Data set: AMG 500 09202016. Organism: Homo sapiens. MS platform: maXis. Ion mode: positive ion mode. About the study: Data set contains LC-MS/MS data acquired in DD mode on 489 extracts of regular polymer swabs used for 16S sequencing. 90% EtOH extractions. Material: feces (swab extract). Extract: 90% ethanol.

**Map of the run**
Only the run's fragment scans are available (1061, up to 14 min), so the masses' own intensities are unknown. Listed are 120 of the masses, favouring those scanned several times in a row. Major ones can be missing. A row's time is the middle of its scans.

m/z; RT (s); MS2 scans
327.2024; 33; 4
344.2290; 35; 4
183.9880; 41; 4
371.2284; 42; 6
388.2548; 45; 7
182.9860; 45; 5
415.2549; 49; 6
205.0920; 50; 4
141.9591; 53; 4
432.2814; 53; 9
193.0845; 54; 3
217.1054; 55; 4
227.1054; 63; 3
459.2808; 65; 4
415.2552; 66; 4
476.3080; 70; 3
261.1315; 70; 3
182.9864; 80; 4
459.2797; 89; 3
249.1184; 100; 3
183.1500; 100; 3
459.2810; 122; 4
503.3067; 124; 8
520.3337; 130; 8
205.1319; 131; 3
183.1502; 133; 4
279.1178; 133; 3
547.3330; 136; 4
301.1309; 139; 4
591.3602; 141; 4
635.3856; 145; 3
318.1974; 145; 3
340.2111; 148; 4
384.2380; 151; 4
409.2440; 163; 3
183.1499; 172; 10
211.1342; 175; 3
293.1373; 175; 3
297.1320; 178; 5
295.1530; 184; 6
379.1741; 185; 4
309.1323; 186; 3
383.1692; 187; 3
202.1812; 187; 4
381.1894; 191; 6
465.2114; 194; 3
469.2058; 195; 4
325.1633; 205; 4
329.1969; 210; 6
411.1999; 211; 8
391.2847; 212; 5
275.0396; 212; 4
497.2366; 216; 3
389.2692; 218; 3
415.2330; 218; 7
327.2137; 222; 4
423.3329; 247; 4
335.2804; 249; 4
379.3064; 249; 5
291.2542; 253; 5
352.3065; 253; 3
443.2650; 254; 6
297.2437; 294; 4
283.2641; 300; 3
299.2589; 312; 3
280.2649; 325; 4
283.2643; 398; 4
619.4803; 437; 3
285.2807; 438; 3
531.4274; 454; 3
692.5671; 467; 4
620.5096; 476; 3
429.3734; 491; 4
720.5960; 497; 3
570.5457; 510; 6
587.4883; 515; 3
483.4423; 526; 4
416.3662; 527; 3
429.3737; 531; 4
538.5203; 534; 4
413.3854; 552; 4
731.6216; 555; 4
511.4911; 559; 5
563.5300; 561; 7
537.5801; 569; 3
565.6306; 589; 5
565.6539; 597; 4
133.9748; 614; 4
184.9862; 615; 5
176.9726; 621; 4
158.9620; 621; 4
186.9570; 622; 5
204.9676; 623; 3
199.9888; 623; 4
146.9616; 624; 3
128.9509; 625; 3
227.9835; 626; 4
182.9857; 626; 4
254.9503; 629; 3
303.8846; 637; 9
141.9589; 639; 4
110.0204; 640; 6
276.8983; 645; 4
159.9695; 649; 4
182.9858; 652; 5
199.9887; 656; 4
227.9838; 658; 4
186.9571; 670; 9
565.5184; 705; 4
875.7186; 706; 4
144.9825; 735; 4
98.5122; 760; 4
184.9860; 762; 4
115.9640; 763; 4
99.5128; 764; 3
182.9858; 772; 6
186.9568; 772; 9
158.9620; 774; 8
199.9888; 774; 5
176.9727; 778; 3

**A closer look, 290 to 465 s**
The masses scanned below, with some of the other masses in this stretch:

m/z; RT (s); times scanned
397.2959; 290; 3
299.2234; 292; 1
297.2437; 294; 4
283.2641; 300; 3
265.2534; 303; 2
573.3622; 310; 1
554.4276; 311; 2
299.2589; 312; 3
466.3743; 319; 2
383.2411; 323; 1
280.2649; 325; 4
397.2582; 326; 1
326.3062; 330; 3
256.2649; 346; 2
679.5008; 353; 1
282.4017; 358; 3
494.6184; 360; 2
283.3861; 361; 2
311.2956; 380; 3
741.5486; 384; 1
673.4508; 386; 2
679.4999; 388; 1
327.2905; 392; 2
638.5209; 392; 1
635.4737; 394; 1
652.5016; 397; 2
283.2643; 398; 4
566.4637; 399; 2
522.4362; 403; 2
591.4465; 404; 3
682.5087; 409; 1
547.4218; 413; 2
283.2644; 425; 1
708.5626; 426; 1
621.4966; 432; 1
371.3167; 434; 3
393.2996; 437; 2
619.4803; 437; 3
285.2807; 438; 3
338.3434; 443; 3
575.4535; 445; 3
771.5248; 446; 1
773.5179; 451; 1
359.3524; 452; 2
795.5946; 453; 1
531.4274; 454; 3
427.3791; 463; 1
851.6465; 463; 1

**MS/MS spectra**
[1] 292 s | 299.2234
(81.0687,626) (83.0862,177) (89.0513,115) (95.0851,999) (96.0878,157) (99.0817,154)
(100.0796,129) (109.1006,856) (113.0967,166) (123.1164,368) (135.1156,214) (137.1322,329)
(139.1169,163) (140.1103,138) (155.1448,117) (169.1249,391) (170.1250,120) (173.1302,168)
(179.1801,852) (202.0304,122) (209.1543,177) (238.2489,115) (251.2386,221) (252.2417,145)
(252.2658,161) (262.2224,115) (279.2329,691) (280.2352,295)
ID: Tentative composition C17H31O4+. A better scan would help confirm this.

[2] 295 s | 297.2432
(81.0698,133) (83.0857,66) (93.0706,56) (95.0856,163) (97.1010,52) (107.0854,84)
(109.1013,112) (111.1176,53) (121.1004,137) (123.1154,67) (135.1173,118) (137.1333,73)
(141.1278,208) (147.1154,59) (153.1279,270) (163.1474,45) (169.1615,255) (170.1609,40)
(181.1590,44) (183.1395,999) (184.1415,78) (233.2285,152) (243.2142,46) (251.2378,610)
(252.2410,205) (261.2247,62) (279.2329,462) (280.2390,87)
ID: Ion C18H33O3+, likely [M+H]+ of C18H32O3; structure open. Estimated probability 0.84.
Fragment ions:
  81.0698 C6H9+
  83.0857 C6H11+
  93.0706 C7H9+
  95.0856 C7H11+
  97.1010 C7H13+
  107.0854 C8H11+
  109.1013 C8H13+
  111.1176 C8H15+
  121.1004 C9H13+
  135.1173 C10H15+
  137.1333 C10H17+
  141.1278 C9H17O+
  153.1279 C10H17O+
  163.1474 C12H19+
  181.1590 C12H21O+
  251.2378 C17H31O+ (loss of CH2O2)
  279.2329 C18H31O2+ (loss of H2O)

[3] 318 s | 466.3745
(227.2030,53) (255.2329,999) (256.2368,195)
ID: Tentatively CCCCCCCCCCCCCC(=O)OCCOCCOCCOCCOCCO or a related isomer (C24H48O7, [M+NH4]+). Estimated probability 0.67. Class: Fatty Acyls.
Fragment ions:
  255.2329 C16H31O2+

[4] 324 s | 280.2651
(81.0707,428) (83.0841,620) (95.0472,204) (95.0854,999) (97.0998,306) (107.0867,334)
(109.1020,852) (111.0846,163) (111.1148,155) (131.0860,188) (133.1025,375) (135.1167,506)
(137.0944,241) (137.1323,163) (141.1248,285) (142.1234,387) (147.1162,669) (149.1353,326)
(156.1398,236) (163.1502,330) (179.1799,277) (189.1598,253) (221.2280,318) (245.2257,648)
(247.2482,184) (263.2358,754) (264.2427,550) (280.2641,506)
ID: Likely the lipid FA 18:2 amide (C18H33NO, [M+H]+). A better scan would help confirm this. Estimated probability 0.70.
Fragment ions:
  81.0707 C6H9+
  95.0854 C7H11+
  107.0867 C8H11+
  109.1020 C8H13+
  131.0860 C10H11+
  135.1167 C10H15+
  137.1323 C10H17+
  142.1234 C8H16NO+
  147.1162 C11H15+
  179.1799 C13H23+
  221.2280 C16H29+ (loss of C2H5NO)
  245.2257 C18H29+ (loss of H2O + NH3)
  263.2358 C18H31O+ (loss of NH3)
  280.2641 C18H34NO+ precursor

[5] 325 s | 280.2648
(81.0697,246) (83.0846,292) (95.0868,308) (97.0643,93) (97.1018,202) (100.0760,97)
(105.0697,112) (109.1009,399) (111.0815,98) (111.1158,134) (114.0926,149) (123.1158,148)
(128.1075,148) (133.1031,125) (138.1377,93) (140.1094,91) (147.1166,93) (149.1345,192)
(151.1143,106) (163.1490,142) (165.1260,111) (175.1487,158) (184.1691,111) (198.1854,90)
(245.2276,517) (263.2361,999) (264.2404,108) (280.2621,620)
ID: Tentatively the lipid FA 18:2 amide (C18H33NO, [M+H]+). Estimated probability 0.69.
Fragment ions:
  81.0697 C6H9+
  83.0846 C6H11+
  97.0643 C6H9O+
  97.1018 C7H13+
  100.0760 C5H10NO+
  105.0697 C8H9+
  109.1009 C8H13+
  111.0815 C7H11O+
  128.1075 C7H14NO+
  147.1166 C11H15+
  163.1490 C12H19+
  184.1691 C11H22NO+ (loss of C7H12)
  198.1854 C12H24NO+ (loss of C6H10)
  245.2276 C18H29+ (loss of H2O + NH3)
  263.2361 C18H31O+ (loss of NH3)
  280.2621 C18H34NO+ precursor

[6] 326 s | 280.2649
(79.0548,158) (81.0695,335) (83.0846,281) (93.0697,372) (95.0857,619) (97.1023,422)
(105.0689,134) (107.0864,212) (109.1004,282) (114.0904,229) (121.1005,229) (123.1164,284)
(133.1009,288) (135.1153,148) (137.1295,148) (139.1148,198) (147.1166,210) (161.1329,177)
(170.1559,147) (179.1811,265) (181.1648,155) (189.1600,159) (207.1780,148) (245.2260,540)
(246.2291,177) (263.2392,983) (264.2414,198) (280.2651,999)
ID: Tentative composition C18H34NO+. Estimated probability 0.86.
Fragment ions:
  79.0548 C6H7+
  81.0695 C6H9+
  83.0846 C6H11+
  93.0697 C7H9+
  95.0857 C7H11+
  97.1023 C7H13+
  105.0689 C8H9+
  107.0864 C8H11+
  109.1004 C8H13+
  114.0904 C6H12NO+
  121.1005 C9H13+
  123.1164 C9H15+
  133.1009 C10H13+
  147.1166 C11H15+
  245.2260 C18H29+ (loss of H2O + NH3)
  280.2651 C18H34NO+ precursor

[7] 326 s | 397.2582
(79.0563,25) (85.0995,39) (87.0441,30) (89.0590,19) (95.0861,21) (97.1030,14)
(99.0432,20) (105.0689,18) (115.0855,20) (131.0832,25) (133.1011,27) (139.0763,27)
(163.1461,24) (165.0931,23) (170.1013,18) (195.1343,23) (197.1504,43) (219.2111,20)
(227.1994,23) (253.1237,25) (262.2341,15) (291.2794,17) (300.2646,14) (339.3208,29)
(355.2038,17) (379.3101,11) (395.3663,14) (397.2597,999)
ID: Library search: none. No confident formula. Fragments with one fitting formula: 139.0763 C8H11O2+, 133.1011 C10H13+, 95.0861 C7H11+, 89.0590 C4H9O2+, 87.0441 C4H7O2+.

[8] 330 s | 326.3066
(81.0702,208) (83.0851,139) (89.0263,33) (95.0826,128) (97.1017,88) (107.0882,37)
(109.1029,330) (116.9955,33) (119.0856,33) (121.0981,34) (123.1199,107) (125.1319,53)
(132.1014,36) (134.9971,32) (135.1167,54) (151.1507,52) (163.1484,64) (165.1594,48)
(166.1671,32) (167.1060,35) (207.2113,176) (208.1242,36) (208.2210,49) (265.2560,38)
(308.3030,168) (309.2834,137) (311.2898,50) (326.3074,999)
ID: The ion is C20H40NO2+.

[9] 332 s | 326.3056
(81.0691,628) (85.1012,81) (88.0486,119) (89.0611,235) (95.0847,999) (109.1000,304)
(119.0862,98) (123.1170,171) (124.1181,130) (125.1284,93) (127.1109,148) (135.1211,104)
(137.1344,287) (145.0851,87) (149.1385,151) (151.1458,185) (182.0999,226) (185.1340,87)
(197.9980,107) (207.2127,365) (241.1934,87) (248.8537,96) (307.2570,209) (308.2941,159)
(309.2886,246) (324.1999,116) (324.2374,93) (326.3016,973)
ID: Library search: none. No confident formula. Mass differences fit H2O to 308.2941. Fragments with one fitting formula: 123.1170 C9H15+, 119.0862 C9H11+, 85.1012 C6H13+.

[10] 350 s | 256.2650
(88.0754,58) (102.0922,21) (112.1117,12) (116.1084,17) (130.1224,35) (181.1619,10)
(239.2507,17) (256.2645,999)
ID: Ion C16H34NO+, likely [M+H]+ of C16H33NO; structure open. Estimated probability 0.90.
Fragment ions:
  88.0754 C4H10NO+
  102.0922 C5H12NO+
  112.1117 C7H14N+
  130.1224 C7H16NO+
  256.2645 C16H34NO+ precursor

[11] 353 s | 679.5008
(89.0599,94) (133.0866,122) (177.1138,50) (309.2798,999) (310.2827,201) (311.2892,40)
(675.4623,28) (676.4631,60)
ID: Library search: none. No confident formula. Fragments with one fitting formula: 133.0866 C6H13O3+, 89.0599 C4H9O2+.

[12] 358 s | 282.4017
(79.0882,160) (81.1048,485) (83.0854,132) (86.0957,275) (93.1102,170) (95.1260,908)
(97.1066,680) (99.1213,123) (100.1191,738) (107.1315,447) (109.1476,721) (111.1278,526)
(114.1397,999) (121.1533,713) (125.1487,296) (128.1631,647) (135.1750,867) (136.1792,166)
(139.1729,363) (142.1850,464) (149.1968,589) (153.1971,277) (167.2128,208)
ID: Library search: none. No confident formula.

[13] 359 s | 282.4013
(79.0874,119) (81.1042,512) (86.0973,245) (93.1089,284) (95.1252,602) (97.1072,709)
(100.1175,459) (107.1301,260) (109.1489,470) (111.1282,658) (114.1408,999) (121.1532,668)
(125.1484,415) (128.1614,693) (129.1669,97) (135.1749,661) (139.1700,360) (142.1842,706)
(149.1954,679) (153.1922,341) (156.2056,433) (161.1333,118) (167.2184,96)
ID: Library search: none. No confident formula.

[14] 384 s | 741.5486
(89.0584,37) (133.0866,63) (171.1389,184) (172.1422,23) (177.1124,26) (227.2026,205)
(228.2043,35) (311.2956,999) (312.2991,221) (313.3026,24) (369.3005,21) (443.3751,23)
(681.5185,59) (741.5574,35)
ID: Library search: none. No confident formula. Fragments with one fitting formula: 171.1389 C10H19O2+, 133.0866 C6H13O3+.

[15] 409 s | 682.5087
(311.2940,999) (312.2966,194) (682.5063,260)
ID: Tentative composition C35H72NO11+. Estimated probability 0.50.
Fragment ions:
  311.2940 C20H39O2+
  682.5063 C35H72NO11+ precursor
Structure candidates for C35H68O11 [M+NH4]+, most likely first:
  CCCCCCCCCCCCCCCCCC(=O)OCCOCCOCCOCCOCCOCCOCCOCC(=O)OC: 0.12
  CCCCCCCCCCCCCCCCCC(=O)OCCOCCOCCOCCOCCOCCOCCOCCC(=O)O: 0.06
  CCCCCCCCCCCCCCCCCC(=O)OCCOCCOCCOCCOCCOCCOCCOCCOC=O (in silico): 0.05
  none of these: 0.77

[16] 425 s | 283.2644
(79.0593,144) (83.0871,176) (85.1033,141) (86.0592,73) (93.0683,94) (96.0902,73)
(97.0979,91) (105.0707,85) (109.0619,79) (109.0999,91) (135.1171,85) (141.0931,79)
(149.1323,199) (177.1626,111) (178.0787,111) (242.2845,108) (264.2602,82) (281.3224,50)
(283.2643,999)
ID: Tentative composition C18H35O2+. A better scan would help confirm this.

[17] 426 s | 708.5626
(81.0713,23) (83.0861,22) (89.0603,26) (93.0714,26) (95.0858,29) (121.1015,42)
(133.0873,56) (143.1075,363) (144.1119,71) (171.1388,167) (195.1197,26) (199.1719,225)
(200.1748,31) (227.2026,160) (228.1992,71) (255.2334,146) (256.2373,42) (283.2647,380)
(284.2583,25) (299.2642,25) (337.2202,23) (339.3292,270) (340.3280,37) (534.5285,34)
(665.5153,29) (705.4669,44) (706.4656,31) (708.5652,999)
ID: Tentative composition C38H78NO10+. Another ion of the same compound would help confirm this. Estimated probability 0.58.
Fragment ions:
  83.0861 C6H11+
  95.0858 C7H11+
  121.1015 C9H13+
  143.1075 C8H15O2+
  171.1388 C10H19O2+
  255.2334 C16H31O2+
  283.2647 C18H35O2+
  284.2583 C17H34NO2+
  337.2202 C16H33O7+
  534.5285 C35H68NO2+
  708.5652 C38H78NO10+ precursor

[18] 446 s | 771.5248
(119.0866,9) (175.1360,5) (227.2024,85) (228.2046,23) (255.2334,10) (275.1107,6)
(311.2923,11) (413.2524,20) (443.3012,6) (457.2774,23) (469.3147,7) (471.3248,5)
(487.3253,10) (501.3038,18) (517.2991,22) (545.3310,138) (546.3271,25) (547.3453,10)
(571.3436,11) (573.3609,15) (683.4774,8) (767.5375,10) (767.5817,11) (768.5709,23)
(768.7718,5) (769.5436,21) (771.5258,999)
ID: Tentative composition C40H76NaO12+. Estimated probability 0.69.
Fragment ions:
  119.0866 C9H11+
  227.2024 C14H27O2+
  255.2334 C16H31O2+
  275.1107 C10H20NaO7+
  571.3436 C28H52NaO10+
  683.4774 C38H67O10+
  771.5258 C40H76NaO12+ precursor

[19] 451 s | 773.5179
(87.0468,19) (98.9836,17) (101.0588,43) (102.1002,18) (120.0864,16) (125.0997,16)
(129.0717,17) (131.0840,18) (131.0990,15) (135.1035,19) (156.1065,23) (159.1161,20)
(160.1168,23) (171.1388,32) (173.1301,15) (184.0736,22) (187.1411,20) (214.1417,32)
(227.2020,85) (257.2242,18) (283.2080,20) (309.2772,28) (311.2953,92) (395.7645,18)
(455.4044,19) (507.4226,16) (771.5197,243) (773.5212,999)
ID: Tentative composition C40H78KO11+. Another ion of the same compound would help confirm this. Estimated probability 0.65.
Fragment ions:
  98.9836 C2H4KO2+
  101.0588 C5H9O2+
  159.1161 C12H15+
  171.1388 C10H19O2+
  227.2020 C14H27O2+
  309.2772 C20H37O2+
  311.2953 C20H39O2+
  455.4044 C30H56K+

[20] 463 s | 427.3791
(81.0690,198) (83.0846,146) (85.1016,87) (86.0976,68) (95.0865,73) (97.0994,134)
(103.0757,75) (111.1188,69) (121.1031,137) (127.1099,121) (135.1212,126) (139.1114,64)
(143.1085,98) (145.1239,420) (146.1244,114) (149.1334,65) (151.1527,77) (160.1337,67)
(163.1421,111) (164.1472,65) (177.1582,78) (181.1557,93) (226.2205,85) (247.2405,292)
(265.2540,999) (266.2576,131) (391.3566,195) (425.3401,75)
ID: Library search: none. No confident formula. Mass differences fit 2 H2O to 391.3566. Fragments with one fitting formula: 160.1337 C8H18NO2+, 149.1334 C11H17+, 95.0865 C7H11+, 86.0976 C5H12N+, 85.1016 C6H13+, 83.0846 C6H11+.

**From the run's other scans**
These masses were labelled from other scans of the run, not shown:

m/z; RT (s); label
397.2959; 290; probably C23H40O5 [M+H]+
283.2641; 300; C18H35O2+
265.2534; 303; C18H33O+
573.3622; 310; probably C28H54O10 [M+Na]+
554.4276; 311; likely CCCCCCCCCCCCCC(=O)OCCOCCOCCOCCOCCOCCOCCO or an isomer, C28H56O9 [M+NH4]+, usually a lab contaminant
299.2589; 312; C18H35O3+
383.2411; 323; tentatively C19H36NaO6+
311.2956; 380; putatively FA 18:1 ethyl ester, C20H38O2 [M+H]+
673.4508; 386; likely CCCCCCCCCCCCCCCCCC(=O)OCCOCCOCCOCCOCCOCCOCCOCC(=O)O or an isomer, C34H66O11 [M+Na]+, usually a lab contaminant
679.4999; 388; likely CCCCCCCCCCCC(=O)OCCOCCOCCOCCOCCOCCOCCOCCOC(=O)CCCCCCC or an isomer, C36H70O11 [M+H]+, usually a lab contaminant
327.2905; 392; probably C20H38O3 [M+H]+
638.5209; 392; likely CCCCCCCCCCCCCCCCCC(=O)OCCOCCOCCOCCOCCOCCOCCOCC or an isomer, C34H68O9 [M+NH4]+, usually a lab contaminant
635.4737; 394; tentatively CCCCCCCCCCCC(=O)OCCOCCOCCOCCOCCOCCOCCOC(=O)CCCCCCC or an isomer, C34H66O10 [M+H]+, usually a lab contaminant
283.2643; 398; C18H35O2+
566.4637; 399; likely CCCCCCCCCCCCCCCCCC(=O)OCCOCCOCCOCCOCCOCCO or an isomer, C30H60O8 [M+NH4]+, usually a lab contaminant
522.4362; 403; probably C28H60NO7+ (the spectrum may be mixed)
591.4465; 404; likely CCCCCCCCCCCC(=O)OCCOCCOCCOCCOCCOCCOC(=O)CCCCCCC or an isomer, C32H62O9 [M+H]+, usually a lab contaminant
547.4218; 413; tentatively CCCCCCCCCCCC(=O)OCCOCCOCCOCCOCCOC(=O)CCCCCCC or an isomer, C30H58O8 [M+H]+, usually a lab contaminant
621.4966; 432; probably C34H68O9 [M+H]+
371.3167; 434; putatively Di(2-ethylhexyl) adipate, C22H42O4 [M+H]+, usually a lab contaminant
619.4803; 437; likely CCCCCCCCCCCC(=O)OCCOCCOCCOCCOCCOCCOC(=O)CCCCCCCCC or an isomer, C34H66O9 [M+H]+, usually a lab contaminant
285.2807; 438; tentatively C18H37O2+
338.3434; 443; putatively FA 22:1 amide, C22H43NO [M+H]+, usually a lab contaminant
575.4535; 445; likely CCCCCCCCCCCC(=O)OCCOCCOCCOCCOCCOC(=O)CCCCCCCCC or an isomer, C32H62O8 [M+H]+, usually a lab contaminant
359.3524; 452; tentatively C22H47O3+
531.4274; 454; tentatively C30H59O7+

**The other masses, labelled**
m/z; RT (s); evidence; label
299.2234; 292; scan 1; tentatively C17H31O4+
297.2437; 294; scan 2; probably C18H32O3 [M+H]+
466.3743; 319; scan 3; tentatively CCCCCCCCCCCCCC(=O)OCCOCCOCCOCCOCCO or an isomer, C24H48O7 [M+NH4]+, usually a lab contaminant
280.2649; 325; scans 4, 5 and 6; likely FA 18:2 amide, C18H33NO [M+H]+
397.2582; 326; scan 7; unassigned
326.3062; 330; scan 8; probably C20H40NO2+
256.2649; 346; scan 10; probably C16H33NO [M+H]+
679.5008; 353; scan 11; unassigned
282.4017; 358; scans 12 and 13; unassigned
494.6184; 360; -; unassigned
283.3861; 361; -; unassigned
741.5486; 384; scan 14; unassigned
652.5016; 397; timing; probably [M+NH4]+ of the molecule that gives 635.4737 (C34H66O10), usually a lab contaminant
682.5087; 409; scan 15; tentatively C35H72NO11+
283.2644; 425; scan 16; tentatively C18H35O2+
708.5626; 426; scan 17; tentatively C38H78NO10+
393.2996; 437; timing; probably [M+Na]+ of the molecule that gives 371.3167 (putatively Di(2-ethylhexyl) adipate), usually a lab contaminant
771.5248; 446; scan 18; tentatively C40H76NaO12+
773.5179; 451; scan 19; tentatively C40H78KO11+
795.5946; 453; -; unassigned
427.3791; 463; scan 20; unassigned
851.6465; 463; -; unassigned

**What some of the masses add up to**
- At 394 s, 2 masses probably come from one molecule, tentatively CCCCCCCCCCCC(=O)OCCOCCOCCOCCOCCOCCOCCOC(=O)CCCCCCC or an isomer (C34H66O10), usually a lab contaminant: 635.4737 [M+H]+ and 652.5016 [M+NH4]+.
- At 434 s, 2 masses probably come from one molecule, putatively Di(2-ethylhexyl) adipate (C22H42O4), usually a lab contaminant: 371.3167 [M+H]+ and 393.2996 [M+Na]+.